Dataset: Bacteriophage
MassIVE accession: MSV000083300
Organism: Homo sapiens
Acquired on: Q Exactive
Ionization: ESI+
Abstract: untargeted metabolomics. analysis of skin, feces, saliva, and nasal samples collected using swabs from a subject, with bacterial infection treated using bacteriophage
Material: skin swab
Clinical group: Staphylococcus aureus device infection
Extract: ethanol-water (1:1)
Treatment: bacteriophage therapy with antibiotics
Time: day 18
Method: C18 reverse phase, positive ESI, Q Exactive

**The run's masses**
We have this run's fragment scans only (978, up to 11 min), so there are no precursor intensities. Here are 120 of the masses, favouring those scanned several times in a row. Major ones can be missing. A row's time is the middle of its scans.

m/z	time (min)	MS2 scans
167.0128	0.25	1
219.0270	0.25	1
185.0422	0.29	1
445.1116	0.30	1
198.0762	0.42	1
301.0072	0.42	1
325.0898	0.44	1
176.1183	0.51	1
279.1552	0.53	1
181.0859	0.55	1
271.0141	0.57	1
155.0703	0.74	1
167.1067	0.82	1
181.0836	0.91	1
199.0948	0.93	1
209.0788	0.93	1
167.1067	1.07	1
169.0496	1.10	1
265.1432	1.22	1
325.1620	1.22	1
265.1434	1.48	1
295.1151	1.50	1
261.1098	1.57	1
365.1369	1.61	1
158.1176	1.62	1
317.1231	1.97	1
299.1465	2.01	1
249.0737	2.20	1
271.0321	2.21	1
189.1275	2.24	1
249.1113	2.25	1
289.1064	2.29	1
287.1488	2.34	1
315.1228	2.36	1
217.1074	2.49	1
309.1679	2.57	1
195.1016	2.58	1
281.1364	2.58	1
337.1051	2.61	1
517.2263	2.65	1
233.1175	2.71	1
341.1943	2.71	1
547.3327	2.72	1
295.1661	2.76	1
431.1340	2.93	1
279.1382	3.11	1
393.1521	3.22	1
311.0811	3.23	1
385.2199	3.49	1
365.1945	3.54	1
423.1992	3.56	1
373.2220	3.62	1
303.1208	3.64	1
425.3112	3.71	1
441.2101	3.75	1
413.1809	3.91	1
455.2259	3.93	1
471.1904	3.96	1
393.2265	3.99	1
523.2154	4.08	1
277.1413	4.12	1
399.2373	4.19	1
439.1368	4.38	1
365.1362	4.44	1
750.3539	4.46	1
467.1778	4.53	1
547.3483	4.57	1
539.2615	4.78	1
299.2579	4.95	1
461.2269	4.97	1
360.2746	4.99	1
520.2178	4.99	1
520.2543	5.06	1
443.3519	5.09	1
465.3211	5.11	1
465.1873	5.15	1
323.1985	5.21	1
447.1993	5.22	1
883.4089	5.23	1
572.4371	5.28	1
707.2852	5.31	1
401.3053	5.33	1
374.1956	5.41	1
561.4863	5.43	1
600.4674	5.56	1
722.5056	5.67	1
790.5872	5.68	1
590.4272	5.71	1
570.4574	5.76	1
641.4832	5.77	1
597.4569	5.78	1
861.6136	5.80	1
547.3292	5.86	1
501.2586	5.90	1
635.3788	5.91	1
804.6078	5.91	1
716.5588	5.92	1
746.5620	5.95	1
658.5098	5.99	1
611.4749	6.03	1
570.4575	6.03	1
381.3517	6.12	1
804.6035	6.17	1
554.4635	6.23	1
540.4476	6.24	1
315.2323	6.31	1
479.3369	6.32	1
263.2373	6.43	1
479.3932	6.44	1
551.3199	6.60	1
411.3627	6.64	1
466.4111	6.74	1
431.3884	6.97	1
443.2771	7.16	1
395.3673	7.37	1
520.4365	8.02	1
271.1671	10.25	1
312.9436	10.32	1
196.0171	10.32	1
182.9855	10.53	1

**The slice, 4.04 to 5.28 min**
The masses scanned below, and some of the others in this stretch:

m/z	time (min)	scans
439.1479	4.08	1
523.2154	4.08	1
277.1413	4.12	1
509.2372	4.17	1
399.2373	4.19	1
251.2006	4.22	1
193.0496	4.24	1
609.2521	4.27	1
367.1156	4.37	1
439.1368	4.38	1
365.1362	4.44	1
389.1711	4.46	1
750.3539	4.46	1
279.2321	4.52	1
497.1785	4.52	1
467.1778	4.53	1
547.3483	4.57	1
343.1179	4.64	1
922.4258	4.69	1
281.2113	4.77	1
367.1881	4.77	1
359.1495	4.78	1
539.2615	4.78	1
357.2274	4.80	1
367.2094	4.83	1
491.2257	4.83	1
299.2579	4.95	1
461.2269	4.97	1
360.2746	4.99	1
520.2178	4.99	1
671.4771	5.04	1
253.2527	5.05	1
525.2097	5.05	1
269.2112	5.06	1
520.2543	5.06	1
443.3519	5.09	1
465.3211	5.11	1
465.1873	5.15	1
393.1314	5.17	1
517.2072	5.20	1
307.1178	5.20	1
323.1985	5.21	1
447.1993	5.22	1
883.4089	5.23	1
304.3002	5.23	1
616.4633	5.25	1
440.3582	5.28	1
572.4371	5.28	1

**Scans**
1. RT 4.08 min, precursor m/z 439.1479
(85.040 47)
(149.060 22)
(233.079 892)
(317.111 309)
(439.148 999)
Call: C21H24N2NaO7+; most likely C21H24N2O7 as [M+Na]+. No structure assigned. (p = 0.96). Likely class: Benzene and substituted derivatives.
Annotated peaks:
  85.040: C3H5N2O+
  233.079: C11H14NaO4+
  317.111: C14H18N2NaO5+
  439.148: C21H24N2NaO7+ (precursor)

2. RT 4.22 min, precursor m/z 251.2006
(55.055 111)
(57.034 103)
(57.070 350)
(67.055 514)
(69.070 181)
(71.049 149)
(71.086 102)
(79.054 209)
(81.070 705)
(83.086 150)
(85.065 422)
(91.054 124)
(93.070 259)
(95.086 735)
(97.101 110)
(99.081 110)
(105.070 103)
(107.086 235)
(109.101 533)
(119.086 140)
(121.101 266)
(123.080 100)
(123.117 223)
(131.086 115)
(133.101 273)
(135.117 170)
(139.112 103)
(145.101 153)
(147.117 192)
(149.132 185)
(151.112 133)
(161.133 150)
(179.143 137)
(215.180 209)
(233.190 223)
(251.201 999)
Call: Ion formula C16H27O2+; adduct and structure open. (p = 1.00).
Annotated peaks:
  55.055: C4H7+
  57.034: C3H5O+
  57.070: C4H9+
  67.055: C5H7+
  69.070: C5H9+
  71.049: C4H7O+
  71.086: C5H11+
  79.054: C6H7+
  81.070: C6H9+
  83.086: C6H11+
  85.065: C5H9O+
  91.054: C7H7+
  93.070: C7H9+
  95.086: C7H11+
  97.101: C7H13+
  99.081: C6H11O+
  105.070: C8H9+
  107.086: C8H11+
  109.101: C8H13+
  119.086: C9H11+
  121.101: C9H13+
  123.080: C8H11O+
  123.117: C9H15+
  131.086: C10H11+
  133.101: C10H13+
  135.117: C10H15+
  139.112: C9H15O+
  147.117: C11H15+
  149.132: C11H17+
  151.112: C10H15O+
  161.133: C12H17+ (loss of C4H10O2)
  179.143: C12H19O+ (loss of C4H8O)
  215.180: C16H23+ (loss of 2 H2O)
  233.190: C16H25O+ (loss of H2O)
  251.201: C16H27O2+ (precursor)

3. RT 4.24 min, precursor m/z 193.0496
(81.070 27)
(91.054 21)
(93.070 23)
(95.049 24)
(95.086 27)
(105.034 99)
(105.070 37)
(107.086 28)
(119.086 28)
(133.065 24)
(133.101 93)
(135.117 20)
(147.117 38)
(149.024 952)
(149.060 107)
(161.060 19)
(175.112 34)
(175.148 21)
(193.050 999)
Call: Ion formula C10H9O4+; adduct and structure open. (p = 0.98).
Candidates, with the chance of each:
  4-[(2-hydroxyethoxy)carbonyl]benzoic acid, O=C(O)c1ccc(C(=O)OCCO)cc1 as [M+H-H2O]+: 0.14
  3,6-dioxabicyclo[6.2.2]dodeca-1(10),8,11-triene-2,7-dione, O=C1OCCOC(=O)c2ccc1cc2 as [M+H]+: 0.07
  not listed: 0.79
Annotated peaks:
  105.034: C7H5O+ (loss of C3H4O3)
  149.024: C8H5O3+ (loss of C2H4O)
  149.060: C9H9O2+ (loss of CO2)
  193.050: C10H9O4+ (precursor)

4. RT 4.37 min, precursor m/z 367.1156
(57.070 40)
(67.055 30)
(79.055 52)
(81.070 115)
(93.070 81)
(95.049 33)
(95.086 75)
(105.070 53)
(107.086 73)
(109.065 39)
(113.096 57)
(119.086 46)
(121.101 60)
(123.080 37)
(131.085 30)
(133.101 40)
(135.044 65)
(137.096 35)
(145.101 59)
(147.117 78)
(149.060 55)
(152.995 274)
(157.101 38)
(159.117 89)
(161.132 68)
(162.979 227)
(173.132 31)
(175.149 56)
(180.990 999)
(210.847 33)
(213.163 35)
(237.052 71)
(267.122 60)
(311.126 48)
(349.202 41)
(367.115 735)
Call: Level 4: C14H24O9P+.
Annotated peaks:
  57.070: C4H9+
  79.055: C6H7+
  81.070: C6H9+
  93.070: C7H9+
  95.086: C7H11+
  105.070: C8H9+
  107.086: C8H11+
  113.096: C7H13O+
  119.086: C9H11+
  121.101: C9H13+
  133.101: C10H13+
  135.044: C8H7O2+
  145.101: C11H13+
  147.117: C11H15+
  149.060: C9H9O2+
  152.995: C3H6O5P+
  159.117: C12H15+
  161.132: C12H17+
  162.979: C4H4O5P+
  175.149: C13H19+
  180.990: C4H6O6P+
  237.052: C8H14O6P+
  311.126: C12H24O7P+ (loss of C2O2)
  367.115: C14H24O9P+ (precursor)

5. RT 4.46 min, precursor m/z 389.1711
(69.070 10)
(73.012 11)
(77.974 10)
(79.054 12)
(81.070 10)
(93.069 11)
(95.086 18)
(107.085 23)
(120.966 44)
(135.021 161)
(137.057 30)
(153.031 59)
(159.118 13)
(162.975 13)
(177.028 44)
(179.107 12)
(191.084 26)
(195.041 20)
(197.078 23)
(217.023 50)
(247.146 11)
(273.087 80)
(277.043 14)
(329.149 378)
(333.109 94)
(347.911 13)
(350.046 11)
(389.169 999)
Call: C16H31NaO7P+; most likely C16H31O7P as [M+Na]+. No structure assigned. (p = 0.91).
Annotated peaks:
  95.086: C7H11+
  107.085: C8H11+
  137.057: C6H10NaO2+
  177.028: C4H11NaO4P+
  217.023: C6H11NaO5P+
  273.087: C10H19NaO5P+
  329.149: C14H27NaO5P+ (loss of C2H4O2)
  333.109: C12H23NaO7P+ (loss of C4H8)
  389.169: C16H31NaO7P+ (precursor)

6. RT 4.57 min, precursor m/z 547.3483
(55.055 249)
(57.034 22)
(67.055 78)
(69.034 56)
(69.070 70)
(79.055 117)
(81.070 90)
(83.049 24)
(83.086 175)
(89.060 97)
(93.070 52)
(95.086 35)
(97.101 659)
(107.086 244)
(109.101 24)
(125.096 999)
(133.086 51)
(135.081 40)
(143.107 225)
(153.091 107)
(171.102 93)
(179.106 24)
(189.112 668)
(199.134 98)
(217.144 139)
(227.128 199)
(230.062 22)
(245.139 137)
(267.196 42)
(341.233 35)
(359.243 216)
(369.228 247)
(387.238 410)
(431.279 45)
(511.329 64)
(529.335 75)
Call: C28H51O10+; most likely C28H50O10 as [M+H]+. No structure assigned. (p = 0.83).
Annotated peaks:
  55.055: C4H7+
  67.055: C5H7+
  69.034: C4H5O+
  69.070: C5H9+
  79.055: C6H7+
  81.070: C6H9+
  83.086: C6H11+
  89.060: C4H9O2+
  93.070: C7H9+
  97.101: C7H13+
  107.086: C8H11+
  125.096: C8H13O+
  133.086: C6H13O3+
  143.107: C8H15O2+
  153.091: C9H13O2+
  171.102: C9H15O3+
  189.112: C9H17O4+
  199.134: C11H19O3+
  217.144: C11H21O4+
  227.128: C12H19O4+
  245.139: C12H21O5+
  267.196: C16H27O3+
  359.243: C19H35O6+
  369.228: C20H33O6+
  387.238: C20H35O7+
  431.279: C26H39O5+
  511.329: C28H47O8+ (loss of 2 H2O)

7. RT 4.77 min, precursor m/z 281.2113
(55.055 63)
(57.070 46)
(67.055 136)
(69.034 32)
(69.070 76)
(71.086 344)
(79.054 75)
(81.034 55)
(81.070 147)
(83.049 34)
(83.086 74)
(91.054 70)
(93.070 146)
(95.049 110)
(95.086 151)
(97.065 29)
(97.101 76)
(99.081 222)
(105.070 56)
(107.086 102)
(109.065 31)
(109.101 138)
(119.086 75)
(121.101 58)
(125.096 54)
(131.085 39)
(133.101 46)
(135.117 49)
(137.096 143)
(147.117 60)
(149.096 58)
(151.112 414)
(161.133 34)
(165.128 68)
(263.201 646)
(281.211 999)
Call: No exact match. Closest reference: FA 18:3;O ([M+H]+ 295.2268), shifted by -14.0157 (-CH2). So [M+H]+ of C17H28O3. Likely change: one CH2 fewer (demethylated form or lower homolog). The formula is firmer than the structure.
Annotated peaks:
  55.055: C4H7+
  57.070: C4H9+
  67.055: C5H7+
  69.034: C4H5O+
  69.070: C5H9+
  71.086: C5H11+
  79.054: C6H7+
  81.034: C5H5O+
  81.070: C6H9+
  83.049: C5H7O+
  83.086: C6H11+
  91.054: C7H7+
  93.070: C7H9+
  95.049: C6H7O+
  95.086: C7H11+
  97.065: C6H9O+
  97.101: C7H13+
  99.081: C6H11O+
  105.070: C8H9+
  107.086: C8H11+
  109.065: C7H9O+
  109.101: C8H13+
  119.086: C9H11+
  121.101: C9H13+
  125.096: C8H13O+
  131.085: C10H11+
  133.101: C10H13+
  135.117: C10H15+
  137.096: C9H13O+
  147.117: C11H15+
  149.096: C10H13O+
  151.112: C10H15O+
  161.133: C12H17+
  165.128: C11H17O+
  263.201: C17H27O2+ (loss of H2O)
  281.211: C17H29O3+ (precursor)

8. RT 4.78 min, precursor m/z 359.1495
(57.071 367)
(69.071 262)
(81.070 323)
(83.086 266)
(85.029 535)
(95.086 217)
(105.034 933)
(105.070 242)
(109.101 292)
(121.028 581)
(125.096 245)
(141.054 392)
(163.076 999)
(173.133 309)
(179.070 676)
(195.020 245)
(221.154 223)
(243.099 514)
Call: C20H23O6+; most likely C20H22O6 as [M+H]+. No structure assigned. (p = 0.74).
Annotated peaks:
  57.071: C4H9+
  69.071: C5H9+
  81.070: C6H9+
  83.086: C6H11+
  85.029: C4H5O2+
  95.086: C7H11+
  105.034: C7H5O+
  105.070: C8H9+
  109.101: C8H13+
  121.028: C7H5O2+
  125.096: C8H13O+
  141.054: C7H9O3+
  163.076: C10H11O2+
  173.133: C13H17+
  179.070: C10H11O3+

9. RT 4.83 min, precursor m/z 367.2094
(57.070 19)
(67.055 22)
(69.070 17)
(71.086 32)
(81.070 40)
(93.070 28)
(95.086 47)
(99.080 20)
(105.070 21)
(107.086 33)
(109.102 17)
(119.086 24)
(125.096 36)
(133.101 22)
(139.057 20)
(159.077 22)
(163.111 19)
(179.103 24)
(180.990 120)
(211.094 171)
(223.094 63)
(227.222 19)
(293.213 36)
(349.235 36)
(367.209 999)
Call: C18H32NaO6+; most likely C18H32O6 as [M+Na]+. No structure assigned. (p = 0.91).
Annotated peaks:
  57.070: C4H9+
  67.055: C5H7+
  69.070: C5H9+
  71.086: C5H11+
  81.070: C6H9+
  93.070: C7H9+
  95.086: C7H11+
  99.080: C6H11O+
  105.070: C8H9+
  107.086: C8H11+
  109.102: C8H13+
  119.086: C9H11+
  125.096: C8H13O+
  133.101: C10H13+
  163.111: C11H15O+
  211.094: C9H16NaO4+
  223.094: C10H16NaO4+
  293.213: C18H29O3+
  367.209: C18H32NaO6+ (precursor)

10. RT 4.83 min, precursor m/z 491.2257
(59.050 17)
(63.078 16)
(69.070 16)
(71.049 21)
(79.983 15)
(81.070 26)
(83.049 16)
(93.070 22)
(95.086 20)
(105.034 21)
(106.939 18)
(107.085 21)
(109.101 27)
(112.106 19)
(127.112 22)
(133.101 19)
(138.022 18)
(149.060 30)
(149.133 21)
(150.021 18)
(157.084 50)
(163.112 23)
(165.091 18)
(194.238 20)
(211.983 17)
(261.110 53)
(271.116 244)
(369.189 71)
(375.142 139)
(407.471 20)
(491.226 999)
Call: C24H36NaO9+; most likely C24H36O9 as [M+Na]+. No structure assigned. (p = 0.91).
Annotated peaks:
  59.050: C3H7O+
  69.070: C5H9+
  71.049: C4H7O+
  81.070: C6H9+
  83.049: C5H7O+
  93.070: C7H9+
  95.086: C7H11+
  105.034: C7H5O+
  107.085: C8H11+
  109.101: C8H13+
  127.112: C8H15O+
  133.101: C10H13+
  149.060: C9H9O2+
  149.133: C11H17+
  157.084: C6H14NaO3+
  163.112: C11H15O+
  165.091: C10H13O2+
  261.110: C13H18NaO4+
  271.116: C11H20NaO6+
  369.189: C17H30NaO7+
  375.142: C18H24NaO7+
  491.226: C24H36NaO9+ (precursor)

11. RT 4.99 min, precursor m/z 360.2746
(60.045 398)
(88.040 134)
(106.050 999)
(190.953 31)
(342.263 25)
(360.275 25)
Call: C19H38NO5+; most likely C19H37NO5 as [M+H]+. No structure assigned. (p = 0.99). Likely class: Carboxylic acids and derivatives.
Annotated peaks:
  60.045: C2H6NO+
  88.040: C3H6NO2+
  106.050: C3H8NO3+
  360.275: C19H38NO5+ (precursor)

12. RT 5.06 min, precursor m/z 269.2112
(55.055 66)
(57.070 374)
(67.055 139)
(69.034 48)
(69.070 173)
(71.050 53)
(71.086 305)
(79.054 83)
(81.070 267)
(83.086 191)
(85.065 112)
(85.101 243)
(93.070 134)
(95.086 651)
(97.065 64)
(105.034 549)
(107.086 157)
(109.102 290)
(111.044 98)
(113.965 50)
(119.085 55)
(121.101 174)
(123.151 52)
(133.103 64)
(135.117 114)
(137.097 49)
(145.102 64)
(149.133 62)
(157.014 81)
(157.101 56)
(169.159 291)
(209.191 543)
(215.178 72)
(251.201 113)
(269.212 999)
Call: Ion formula C16H29O3+; adduct and structure open. (p = 0.99).
Candidates for C16H30O4 [M+H-H2O]+, with the chance of each:
  CCCCCCCCCCC(=O)CCC(O)CC(=O)O (in silico): 0.11
  not listed: 0.89
Annotated peaks:
  55.055: C4H7+
  57.070: C4H9+
  67.055: C5H7+
  69.034: C4H5O+
  69.070: C5H9+
  71.050: C4H7O+
  71.086: C5H11+
  79.054: C6H7+
  81.070: C6H9+
  83.086: C6H11+
  85.065: C5H9O+
  85.101: C6H13+
  93.070: C7H9+
  95.086: C7H11+
  97.065: C6H9O+
  105.034: C7H5O+
  107.086: C8H11+
  109.102: C8H13+
  111.044: C6H7O2+
  119.085: C9H11+
  121.101: C9H13+
  135.117: C10H15+
  137.097: C9H13O+
  145.102: C11H13+
  149.133: C11H17+
  169.159: C11H21O+
  209.191: C14H25O+ (loss of C2H4O2)
  251.201: C16H27O2+ (loss of H2O)
  269.212: C16H29O3+ (precursor)

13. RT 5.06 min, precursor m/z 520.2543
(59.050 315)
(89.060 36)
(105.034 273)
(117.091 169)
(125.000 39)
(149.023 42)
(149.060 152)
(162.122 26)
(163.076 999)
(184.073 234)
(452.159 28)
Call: C27H38NO9+; most likely C27H34O9 as [M+NH4]+. No structure assigned. (p = 0.93).
Annotated peaks:
  59.050: C3H7O+
  105.034: C7H5O+
  117.091: C6H13O2+
  149.023: C8H5O3+
  149.060: C9H9O2+
  163.076: C10H11O2+

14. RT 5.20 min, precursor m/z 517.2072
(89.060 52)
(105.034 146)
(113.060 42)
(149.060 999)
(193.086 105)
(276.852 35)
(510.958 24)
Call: Tentative composition C27H33O10+. (p = 0.90).
Annotated peaks:
  89.060: C4H9O2+
  105.034: C7H5O+
  113.060: C6H9O2+
  149.060: C9H9O2+
  193.086: C11H13O3+

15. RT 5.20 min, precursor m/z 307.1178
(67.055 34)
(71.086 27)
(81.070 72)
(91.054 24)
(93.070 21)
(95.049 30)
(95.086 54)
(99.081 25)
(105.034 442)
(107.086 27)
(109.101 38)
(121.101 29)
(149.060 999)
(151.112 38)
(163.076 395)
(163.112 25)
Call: Tentative composition C16H19O6+. (p = 0.89).
Annotated peaks:
  81.070: C6H9+
  95.086: C7H11+
  105.034: C7H5O+
  149.060: C9H9O2+
  163.076: C10H11O2+

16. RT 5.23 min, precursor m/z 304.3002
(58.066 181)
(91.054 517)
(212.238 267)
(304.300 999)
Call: Ion formula C21H38N+; adduct and structure open. (p = 1.00).
Annotated peaks:
  58.066: C3H8N+
  91.054: C7H7+
  212.238: C14H30N+ (loss of C7H8)
  304.300: C21H38N+ (precursor)

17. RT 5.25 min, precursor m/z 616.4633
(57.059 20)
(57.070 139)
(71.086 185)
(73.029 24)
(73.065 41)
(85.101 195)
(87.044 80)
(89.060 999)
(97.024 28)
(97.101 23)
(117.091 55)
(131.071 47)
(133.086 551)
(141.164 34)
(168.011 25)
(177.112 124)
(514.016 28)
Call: C30H66NO11+; most likely C30H62O11 as [M+NH4]+. No structure assigned. (p = 0.98).
Candidates for C30H62O11 [M+NH4]+, with the chance of each:
  CCCCCCCCCCOCCOCCOCCOCCOCCOCCOCCOCCOCCOCCO: 0.46
  not listed: 0.54
Annotated peaks:
  57.070: C4H9+
  71.086: C5H11+
  73.065: C4H9O+
  85.101: C6H13+
  87.044: C4H7O2+
  89.060: C4H9O2+
  117.091: C6H13O2+
  131.071: C6H11O3+
  133.086: C6H13O3+
  177.112: C8H17O4+

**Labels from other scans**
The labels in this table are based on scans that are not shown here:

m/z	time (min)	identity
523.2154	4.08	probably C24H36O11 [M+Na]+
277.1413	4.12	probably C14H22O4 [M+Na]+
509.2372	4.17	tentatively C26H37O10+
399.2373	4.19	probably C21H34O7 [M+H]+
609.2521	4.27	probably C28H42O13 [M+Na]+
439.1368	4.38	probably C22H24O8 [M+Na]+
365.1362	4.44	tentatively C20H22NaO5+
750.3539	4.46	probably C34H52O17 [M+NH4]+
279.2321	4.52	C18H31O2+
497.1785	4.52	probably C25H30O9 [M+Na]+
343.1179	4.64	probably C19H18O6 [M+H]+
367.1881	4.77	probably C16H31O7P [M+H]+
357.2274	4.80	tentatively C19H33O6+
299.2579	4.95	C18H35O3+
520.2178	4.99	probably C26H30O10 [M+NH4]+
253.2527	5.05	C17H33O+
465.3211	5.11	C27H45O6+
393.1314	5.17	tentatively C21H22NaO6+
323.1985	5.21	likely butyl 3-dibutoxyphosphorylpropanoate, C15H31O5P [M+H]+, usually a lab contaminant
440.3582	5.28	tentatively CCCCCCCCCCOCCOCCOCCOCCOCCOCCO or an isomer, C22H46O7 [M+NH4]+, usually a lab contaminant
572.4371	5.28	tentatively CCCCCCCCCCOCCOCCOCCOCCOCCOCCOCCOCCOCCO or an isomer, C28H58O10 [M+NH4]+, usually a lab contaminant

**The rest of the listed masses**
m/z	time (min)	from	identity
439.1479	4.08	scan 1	probably C21H24N2O7 [M+Na]+
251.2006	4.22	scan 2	C16H27O2+
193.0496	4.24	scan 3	C10H9O4+
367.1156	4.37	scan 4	C14H24O9P+
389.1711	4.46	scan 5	probably C16H31O7P [M+Na]+
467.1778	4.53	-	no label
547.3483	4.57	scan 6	probably C28H50O10 [M+H]+
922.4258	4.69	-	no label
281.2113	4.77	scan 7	probably C17H28O3 [M+H]+
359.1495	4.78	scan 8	probably C20H22O6 [M+H]+
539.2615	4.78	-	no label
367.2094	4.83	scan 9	probably C18H32O6 [M+Na]+
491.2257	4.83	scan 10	probably C24H36O9 [M+Na]+
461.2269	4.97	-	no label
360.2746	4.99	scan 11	probably C19H37NO5 [M+H]+
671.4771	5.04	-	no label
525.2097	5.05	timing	probably [M+Na]+ of the molecule that gives 520.2543 (C27H34O9)
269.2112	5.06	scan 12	C16H29O3+
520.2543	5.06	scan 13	probably C27H34O9 [M+NH4]+
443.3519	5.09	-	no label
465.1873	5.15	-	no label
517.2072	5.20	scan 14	tentatively C27H33O10+
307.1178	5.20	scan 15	tentatively C16H19O6+
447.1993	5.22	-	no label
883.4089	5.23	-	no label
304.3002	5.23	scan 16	C21H38N+
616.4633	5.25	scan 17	probably C30H62O11 [M+NH4]+, in a PEG-type series, so probably a contaminant

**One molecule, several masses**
- At 5.06 min, 2 masses probably come from one molecule, C27H34O9: 520.2543 [M+NH4]+ and 525.2097 [M+Na]+.